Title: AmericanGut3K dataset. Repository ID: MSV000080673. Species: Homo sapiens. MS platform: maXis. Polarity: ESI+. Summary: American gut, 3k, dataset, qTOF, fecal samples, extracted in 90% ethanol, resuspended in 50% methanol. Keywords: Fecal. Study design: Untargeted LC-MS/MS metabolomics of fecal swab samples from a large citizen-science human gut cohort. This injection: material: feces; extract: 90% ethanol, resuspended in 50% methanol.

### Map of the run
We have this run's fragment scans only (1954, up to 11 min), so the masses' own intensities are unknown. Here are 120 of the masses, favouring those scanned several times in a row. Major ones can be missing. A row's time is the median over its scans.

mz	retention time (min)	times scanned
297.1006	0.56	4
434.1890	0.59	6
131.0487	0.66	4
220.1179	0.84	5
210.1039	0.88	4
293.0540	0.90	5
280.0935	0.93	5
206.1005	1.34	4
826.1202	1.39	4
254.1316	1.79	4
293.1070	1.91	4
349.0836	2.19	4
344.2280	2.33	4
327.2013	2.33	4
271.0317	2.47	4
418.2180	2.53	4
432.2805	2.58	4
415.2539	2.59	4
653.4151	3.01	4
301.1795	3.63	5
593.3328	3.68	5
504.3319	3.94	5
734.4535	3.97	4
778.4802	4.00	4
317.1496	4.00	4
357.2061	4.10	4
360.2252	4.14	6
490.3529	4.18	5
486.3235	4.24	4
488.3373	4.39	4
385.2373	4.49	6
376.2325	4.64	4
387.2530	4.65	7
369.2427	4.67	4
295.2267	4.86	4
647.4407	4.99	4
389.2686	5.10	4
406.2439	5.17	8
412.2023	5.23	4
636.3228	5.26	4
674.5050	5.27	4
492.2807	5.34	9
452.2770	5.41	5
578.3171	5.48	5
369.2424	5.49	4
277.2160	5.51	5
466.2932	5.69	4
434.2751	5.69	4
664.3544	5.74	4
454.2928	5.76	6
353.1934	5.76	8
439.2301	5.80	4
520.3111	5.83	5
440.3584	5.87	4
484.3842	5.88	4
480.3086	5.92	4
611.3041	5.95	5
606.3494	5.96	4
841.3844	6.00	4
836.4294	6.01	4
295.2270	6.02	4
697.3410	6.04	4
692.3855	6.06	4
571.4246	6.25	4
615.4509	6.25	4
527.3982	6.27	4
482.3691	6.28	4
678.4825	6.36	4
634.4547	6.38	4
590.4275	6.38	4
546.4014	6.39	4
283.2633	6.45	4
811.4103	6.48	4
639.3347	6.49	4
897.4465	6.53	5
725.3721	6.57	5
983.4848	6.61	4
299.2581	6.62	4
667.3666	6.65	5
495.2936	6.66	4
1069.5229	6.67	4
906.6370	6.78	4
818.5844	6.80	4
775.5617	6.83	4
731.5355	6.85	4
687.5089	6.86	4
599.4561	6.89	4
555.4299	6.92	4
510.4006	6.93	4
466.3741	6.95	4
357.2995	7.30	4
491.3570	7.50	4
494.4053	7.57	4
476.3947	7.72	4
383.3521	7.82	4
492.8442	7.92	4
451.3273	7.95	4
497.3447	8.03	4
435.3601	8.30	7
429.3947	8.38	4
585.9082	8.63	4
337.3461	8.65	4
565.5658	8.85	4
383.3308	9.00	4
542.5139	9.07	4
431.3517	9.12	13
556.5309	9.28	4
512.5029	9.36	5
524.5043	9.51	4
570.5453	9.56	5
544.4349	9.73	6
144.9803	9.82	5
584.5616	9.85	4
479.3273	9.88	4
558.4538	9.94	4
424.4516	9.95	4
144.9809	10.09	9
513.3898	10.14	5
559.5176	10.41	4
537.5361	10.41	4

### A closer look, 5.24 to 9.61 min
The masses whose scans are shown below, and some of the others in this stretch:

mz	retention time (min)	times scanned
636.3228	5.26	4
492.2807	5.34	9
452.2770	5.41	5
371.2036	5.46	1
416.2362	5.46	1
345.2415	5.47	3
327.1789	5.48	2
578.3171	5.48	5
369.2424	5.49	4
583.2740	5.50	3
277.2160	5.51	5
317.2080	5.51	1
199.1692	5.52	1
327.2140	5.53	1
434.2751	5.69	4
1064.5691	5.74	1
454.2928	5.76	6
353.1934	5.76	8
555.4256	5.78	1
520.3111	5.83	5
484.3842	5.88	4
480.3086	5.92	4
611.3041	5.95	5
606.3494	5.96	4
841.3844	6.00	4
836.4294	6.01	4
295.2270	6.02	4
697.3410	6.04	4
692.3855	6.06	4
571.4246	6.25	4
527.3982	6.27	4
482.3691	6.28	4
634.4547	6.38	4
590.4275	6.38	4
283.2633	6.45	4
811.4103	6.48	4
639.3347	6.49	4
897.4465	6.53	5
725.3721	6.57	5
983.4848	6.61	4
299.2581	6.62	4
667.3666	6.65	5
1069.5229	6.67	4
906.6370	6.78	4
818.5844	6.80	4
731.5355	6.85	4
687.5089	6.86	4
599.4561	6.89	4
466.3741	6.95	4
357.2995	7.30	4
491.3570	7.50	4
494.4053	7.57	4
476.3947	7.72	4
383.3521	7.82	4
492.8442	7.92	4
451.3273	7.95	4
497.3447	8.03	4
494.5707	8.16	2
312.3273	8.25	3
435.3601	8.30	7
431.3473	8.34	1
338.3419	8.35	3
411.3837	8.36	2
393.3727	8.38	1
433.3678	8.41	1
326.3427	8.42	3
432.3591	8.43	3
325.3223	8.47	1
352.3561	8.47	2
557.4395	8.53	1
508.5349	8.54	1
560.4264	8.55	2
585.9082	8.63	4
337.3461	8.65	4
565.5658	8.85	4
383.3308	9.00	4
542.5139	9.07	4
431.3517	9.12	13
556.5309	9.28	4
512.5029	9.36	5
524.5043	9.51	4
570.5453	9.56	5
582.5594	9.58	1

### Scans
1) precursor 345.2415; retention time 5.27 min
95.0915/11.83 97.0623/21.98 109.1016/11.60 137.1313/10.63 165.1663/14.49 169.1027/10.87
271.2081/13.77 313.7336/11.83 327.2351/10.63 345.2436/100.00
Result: Ion formula probably C22H33O3+.

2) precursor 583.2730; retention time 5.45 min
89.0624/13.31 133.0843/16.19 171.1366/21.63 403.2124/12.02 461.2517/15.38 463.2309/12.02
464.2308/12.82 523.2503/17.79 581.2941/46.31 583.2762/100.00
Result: Losses from the precursor: C2H4O2 to 523.2503.

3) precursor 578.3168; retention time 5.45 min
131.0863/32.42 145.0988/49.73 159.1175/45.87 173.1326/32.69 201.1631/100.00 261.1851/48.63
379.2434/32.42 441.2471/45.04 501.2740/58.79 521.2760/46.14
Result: Ion formula probably C27H48NO12+.
Fragment ions:
- 131.0863: C10H11+
- 159.1175: C12H15+
- 173.1326: C13H17+
- 201.1631: C15H21+
- 261.1851: C17H25O2+
- 441.2471: C23H37O8+

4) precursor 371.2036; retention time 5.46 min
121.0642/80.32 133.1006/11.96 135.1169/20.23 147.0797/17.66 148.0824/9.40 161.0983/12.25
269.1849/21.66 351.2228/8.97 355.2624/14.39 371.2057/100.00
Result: By mass alone: 135.1169 C10H15+.

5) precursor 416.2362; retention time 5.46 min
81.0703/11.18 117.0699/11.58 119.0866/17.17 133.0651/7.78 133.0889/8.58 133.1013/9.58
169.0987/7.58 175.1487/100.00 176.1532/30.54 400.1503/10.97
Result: Ion C23H34N3O2S+, likely [M+H]+ of C23H33N3O2S; structure open. A better scan would help confirm this.
Candidates for C23H33N3O2S [M+H]+, with the chance of each:
- Cc1cc(C(C)(C)C)cc(C)c1CN1CCN(c2ccc(S(N)(=O)=O)cc2)CC1, p=0.11
- none of these, p=0.89
Fragment ions:
- 81.0703: C6H9+
- 117.0699: C9H9+
- 133.0651: C9H9O+
- 175.1487: C13H19+

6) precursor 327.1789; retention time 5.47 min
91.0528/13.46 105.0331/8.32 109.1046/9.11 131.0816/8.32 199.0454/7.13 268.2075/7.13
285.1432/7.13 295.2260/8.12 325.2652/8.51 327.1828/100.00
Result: Not annotated.

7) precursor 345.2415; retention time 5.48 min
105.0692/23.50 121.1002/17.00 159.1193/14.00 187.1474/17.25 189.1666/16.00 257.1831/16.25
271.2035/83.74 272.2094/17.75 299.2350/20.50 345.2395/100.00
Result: Ion formula probably C22H33O3+.
Candidates for C22H32O3 [M+H]+, with the chance of each:
- 17beta-hydroxy-5alpha-androst-1-en-3-one propionate, CCC(=O)OC1CCC2C3CCC4CC(=O)C=CC4(C)C3CCC12C, p=0.09
- CCC(=O)OC1CC(=O)C=C2CCC3C4CCCC4(C)CCC3C21C, p=0.05
- Testosterone propionate, CCC(=O)OC1CCC2C3CC=C4CC(=O)CCC4(C)C3CCC12C, p=0.05
- none of these, p=0.81
Fragment ions:
- 105.0692: C8H9+
- 121.1002: C9H13+
- 187.1474: C14H19+
- 271.2035: C19H27O+ (loss of C3H6O2)
- 299.2350: C21H31O+ (loss of CH2O2)
- 345.2395: precursor

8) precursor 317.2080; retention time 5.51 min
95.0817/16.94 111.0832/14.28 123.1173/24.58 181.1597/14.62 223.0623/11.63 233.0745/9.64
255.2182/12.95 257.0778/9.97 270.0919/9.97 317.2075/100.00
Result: Ion formula C18H30NaO3+; adduct and structure open. Another ion of the same compound would help confirm this.

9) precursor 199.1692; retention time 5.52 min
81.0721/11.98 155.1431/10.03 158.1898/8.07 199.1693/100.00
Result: Ion C12H23O2+, likely [M+H]+ of C12H22O2; structure open.

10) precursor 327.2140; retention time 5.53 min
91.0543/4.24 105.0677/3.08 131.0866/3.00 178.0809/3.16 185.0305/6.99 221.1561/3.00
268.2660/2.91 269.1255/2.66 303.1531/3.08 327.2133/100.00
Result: Ion formula C16H32NaO5+; adduct and structure open. Another ion of the same compound would help confirm this.

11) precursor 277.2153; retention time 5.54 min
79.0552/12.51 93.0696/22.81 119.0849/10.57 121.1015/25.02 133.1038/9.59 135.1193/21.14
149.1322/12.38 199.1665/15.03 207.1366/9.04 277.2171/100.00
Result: Ion formula C18H29O2+; adduct and structure open. A better scan would help confirm this.

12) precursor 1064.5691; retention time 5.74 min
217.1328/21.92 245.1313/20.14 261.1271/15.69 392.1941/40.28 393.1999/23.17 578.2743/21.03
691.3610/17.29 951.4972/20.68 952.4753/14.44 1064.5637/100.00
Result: No confident match or formula.

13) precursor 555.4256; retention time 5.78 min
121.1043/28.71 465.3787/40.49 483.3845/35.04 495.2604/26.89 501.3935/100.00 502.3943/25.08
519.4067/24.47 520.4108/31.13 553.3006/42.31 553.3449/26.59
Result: Losses from the precursor: 3 H2O to 501.3935.

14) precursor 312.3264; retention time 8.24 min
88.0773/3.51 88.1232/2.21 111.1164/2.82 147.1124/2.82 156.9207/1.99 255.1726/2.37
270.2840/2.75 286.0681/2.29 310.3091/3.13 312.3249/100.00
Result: Ion formula probably C20H42NO+. A better scan would help confirm this.

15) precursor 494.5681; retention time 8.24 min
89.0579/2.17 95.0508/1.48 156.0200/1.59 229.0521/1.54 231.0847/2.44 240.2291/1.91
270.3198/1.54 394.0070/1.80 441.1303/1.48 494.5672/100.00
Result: Ion formula probably C34H72N+. A better scan would help confirm this.

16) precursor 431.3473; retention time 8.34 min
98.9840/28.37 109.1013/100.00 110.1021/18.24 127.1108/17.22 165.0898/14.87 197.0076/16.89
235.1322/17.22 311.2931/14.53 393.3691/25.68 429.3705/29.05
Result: By mass alone: 109.1013 C8H13+. Candidate ion formulas, none certain: C23H47N2O5+, score 0.11.

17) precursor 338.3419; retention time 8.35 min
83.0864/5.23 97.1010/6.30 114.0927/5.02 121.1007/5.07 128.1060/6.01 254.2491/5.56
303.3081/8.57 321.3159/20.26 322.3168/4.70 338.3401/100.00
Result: A weak lead: FA 22:1 amide, C22H43NO, [M+H]+.
Fragment ions:
- 83.0864: C6H11+
- 97.1010: C7H13+
- 121.1007: C9H13+
- 128.1060: C7H14NO+
- 321.3159: C22H41O+ (loss of NH3)
- 338.3401: precursor

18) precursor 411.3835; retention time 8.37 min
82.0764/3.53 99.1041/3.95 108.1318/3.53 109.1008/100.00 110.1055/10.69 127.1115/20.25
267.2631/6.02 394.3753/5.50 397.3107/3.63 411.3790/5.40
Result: Ion C26H51O3+, likely [M+H]+ of C26H50O3; structure open. A better scan would help confirm this.
Fragment ions:
- 109.1008: C8H13+
- 127.1115: C8H15O+
- 411.3790: precursor

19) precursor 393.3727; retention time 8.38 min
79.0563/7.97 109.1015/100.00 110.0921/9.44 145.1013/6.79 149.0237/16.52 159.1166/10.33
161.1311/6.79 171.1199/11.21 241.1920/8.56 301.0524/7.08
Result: Elutes with scan 18, and together they fit one molecule, C26H50O3, as [M+H]+ there and [M+H-H2O]+ here. The ion is then C26H49O2+.
Fragment ions:
- 109.1015: C8H13+
- 145.1013: C11H13+
- 159.1166: C12H15+

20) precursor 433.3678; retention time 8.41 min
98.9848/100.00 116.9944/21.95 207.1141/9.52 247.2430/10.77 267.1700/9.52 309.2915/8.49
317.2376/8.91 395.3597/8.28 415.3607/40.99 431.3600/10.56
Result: Comes out with scan 18, and the two masses fit one molecule, C26H50O3, as [M+H]+ there and [M+Na]+ here. From this scan alone: Ion formula probably C28H49O3+. Some main peaks are unassigned, so the spectrum may be mixed.

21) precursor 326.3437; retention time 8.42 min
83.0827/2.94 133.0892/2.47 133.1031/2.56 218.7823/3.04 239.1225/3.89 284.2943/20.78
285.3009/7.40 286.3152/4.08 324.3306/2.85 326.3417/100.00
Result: Ion formula C21H44NO+; adduct and structure open. A better scan would help confirm this.
Candidates for C21H43NO [M+H]+, with the chance of each:
- N-propyloctadecanamide, CCCCCCCCCCCCCCCCCC(=O)NCCC, p=0.14
- none of these, p=0.86
Fragment ions:
- 284.2943: C18H38NO+ (loss of C3H6)
- 326.3417: precursor

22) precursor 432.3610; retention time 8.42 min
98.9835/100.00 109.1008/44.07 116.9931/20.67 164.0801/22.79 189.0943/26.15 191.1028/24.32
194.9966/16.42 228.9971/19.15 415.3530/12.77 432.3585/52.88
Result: By mass alone: 109.1008 C8H13+.

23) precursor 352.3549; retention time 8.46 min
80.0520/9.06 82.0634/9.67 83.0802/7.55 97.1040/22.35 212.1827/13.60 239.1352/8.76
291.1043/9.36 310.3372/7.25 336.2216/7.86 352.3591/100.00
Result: Ion formula probably C23H46NO+. A better scan would help confirm this.

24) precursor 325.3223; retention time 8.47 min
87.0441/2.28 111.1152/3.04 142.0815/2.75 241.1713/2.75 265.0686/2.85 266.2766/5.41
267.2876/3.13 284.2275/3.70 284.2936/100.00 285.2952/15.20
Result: Ion formula probably C20H41N2O+. A better scan would help confirm this.
Fragment ions:
- 284.2936: C18H38NO+ (loss of C2H3N)

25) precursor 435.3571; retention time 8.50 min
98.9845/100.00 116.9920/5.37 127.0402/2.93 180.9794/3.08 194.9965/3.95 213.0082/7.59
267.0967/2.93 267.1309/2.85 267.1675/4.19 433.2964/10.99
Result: [M+H]+ of C24H51O4P; a weak lead is Tris(2-ethylhexyl)phosphate, CCCCC(CC)COP(=O)(OCC(CC)CCCC)OCC(CC)CCCC or something close to it. Class: Organic phosphoric acids and derivatives. A better scan would help confirm this.
Candidates for C24H51O4P [M+H]+, with the chance of each:
- Tris(2-ethylhexyl)phosphate, CCCCC(CC)COP(=O)(OCC(CC)CCCC)OCC(CC)CCCC, p=0.35
- trioctyl phosphate, CCCCCCCCOP(=O)(OCCCCCCCC)OCCCCCCCC, p=0.03
- didodecyl hydrogen phosphate, CCCCCCCCCCCCOP(=O)(O)OCCCCCCCCCCCC, p=0.03
- none of these, p=0.59
Fragment ions:
- 98.9845: H4O4P+

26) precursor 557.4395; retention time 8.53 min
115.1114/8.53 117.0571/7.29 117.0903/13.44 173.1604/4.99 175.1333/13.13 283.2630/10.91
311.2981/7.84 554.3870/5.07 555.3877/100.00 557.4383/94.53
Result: Ion formula probably C30H62NaO7+. Another ion of the same compound would help confirm this.

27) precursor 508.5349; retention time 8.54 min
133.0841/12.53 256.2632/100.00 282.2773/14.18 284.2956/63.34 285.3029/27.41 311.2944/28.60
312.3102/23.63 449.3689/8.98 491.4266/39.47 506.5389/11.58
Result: No annotation.

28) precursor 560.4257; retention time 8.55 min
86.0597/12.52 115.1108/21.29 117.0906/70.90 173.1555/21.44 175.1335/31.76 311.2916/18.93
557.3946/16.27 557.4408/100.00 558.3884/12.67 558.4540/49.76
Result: By mass alone: 86.0597 C4H8NO+.

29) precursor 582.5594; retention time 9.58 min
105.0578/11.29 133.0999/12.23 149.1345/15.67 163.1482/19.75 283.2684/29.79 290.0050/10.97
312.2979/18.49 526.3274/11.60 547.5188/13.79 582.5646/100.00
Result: Losses from the precursor: H2O + NH3 to 547.5188. By mass alone: 163.1482 C12H19+.

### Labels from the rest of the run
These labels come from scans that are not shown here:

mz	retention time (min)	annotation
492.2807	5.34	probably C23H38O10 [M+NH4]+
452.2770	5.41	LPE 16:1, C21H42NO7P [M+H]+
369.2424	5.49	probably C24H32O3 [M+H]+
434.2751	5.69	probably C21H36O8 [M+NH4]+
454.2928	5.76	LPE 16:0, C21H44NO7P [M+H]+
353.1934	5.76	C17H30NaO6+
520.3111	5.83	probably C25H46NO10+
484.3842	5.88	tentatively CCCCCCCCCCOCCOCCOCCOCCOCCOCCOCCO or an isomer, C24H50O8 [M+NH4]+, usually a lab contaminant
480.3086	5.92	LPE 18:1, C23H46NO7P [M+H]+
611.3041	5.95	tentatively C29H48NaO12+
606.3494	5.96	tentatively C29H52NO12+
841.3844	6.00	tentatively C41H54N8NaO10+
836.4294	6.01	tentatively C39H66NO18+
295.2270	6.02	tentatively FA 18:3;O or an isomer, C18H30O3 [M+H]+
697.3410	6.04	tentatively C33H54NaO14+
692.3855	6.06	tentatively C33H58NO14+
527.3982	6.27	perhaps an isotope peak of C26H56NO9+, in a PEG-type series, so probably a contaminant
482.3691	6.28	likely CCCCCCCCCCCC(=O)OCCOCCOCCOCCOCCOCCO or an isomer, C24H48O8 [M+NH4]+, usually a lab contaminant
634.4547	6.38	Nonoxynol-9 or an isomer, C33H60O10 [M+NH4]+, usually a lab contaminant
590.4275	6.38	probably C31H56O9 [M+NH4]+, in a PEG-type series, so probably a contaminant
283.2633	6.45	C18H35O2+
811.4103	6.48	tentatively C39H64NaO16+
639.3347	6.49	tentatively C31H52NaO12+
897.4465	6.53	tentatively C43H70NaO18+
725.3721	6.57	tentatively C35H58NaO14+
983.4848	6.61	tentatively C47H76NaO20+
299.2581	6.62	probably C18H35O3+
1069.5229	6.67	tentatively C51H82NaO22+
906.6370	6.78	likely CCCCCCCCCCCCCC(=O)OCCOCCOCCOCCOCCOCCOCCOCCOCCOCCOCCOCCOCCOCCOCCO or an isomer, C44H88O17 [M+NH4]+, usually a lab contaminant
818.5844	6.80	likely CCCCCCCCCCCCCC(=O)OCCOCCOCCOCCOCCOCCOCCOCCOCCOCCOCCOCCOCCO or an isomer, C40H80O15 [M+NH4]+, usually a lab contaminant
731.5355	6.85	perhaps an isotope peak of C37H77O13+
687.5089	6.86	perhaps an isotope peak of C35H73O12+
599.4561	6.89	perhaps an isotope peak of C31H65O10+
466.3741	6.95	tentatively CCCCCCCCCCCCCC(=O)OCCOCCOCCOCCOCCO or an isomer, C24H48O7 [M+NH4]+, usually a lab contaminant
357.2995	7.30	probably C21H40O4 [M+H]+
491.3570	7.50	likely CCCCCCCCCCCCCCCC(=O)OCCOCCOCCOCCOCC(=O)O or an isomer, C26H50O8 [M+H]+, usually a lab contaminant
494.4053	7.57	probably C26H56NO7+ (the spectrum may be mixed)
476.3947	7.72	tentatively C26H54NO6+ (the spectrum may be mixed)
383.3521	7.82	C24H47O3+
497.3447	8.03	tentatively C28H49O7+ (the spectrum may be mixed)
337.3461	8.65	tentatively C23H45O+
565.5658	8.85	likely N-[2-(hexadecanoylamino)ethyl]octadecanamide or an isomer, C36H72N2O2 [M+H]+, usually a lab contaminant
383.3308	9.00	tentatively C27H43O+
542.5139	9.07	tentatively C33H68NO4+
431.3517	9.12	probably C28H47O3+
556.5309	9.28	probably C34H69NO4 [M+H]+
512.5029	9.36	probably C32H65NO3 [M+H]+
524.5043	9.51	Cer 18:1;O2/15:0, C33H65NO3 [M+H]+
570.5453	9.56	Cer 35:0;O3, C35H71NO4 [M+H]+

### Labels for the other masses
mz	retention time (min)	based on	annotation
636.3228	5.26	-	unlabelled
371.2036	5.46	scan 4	unlabelled
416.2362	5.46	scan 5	probably C23H33N3O2S [M+H]+
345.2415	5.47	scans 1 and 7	tentatively C22H33O3+
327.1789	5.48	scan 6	unlabelled
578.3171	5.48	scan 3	tentatively C27H48NO12+
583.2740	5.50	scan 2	unlabelled
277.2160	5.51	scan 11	probably C18H29O2+
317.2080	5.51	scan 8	probably C18H30NaO3+
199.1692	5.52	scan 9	probably C12H22O2 [M+H]+
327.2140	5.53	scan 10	probably C16H32NaO5+
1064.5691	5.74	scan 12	unlabelled
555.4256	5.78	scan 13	unlabelled
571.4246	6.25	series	probably an ethoxylated polymer, in a series with steps of C2H4O
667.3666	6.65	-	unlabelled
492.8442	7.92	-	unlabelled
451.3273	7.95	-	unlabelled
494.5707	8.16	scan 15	tentatively C34H72N+
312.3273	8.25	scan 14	tentatively C20H42NO+
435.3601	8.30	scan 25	tentatively Tris(2-ethylhexyl)phosphate or an isomer, C24H51O4P [M+H]+, usually a lab contaminant
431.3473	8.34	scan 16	unlabelled
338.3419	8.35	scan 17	tentatively FA 22:1 amide, C22H43NO [M+H]+, usually a lab contaminant
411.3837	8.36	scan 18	probably C26H50O3 [M+H]+
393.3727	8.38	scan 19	tentatively C26H49O2+
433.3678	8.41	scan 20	tentatively C28H49O3+ (the spectrum may be mixed)
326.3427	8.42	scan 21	probably C21H44NO+
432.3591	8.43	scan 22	unlabelled
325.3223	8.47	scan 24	tentatively C20H41N2O+
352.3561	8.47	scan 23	tentatively C23H46NO+
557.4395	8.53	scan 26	tentatively C30H62NaO7+
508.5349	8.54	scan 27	unlabelled
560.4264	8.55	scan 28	unlabelled
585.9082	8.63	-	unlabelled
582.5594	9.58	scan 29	unlabelled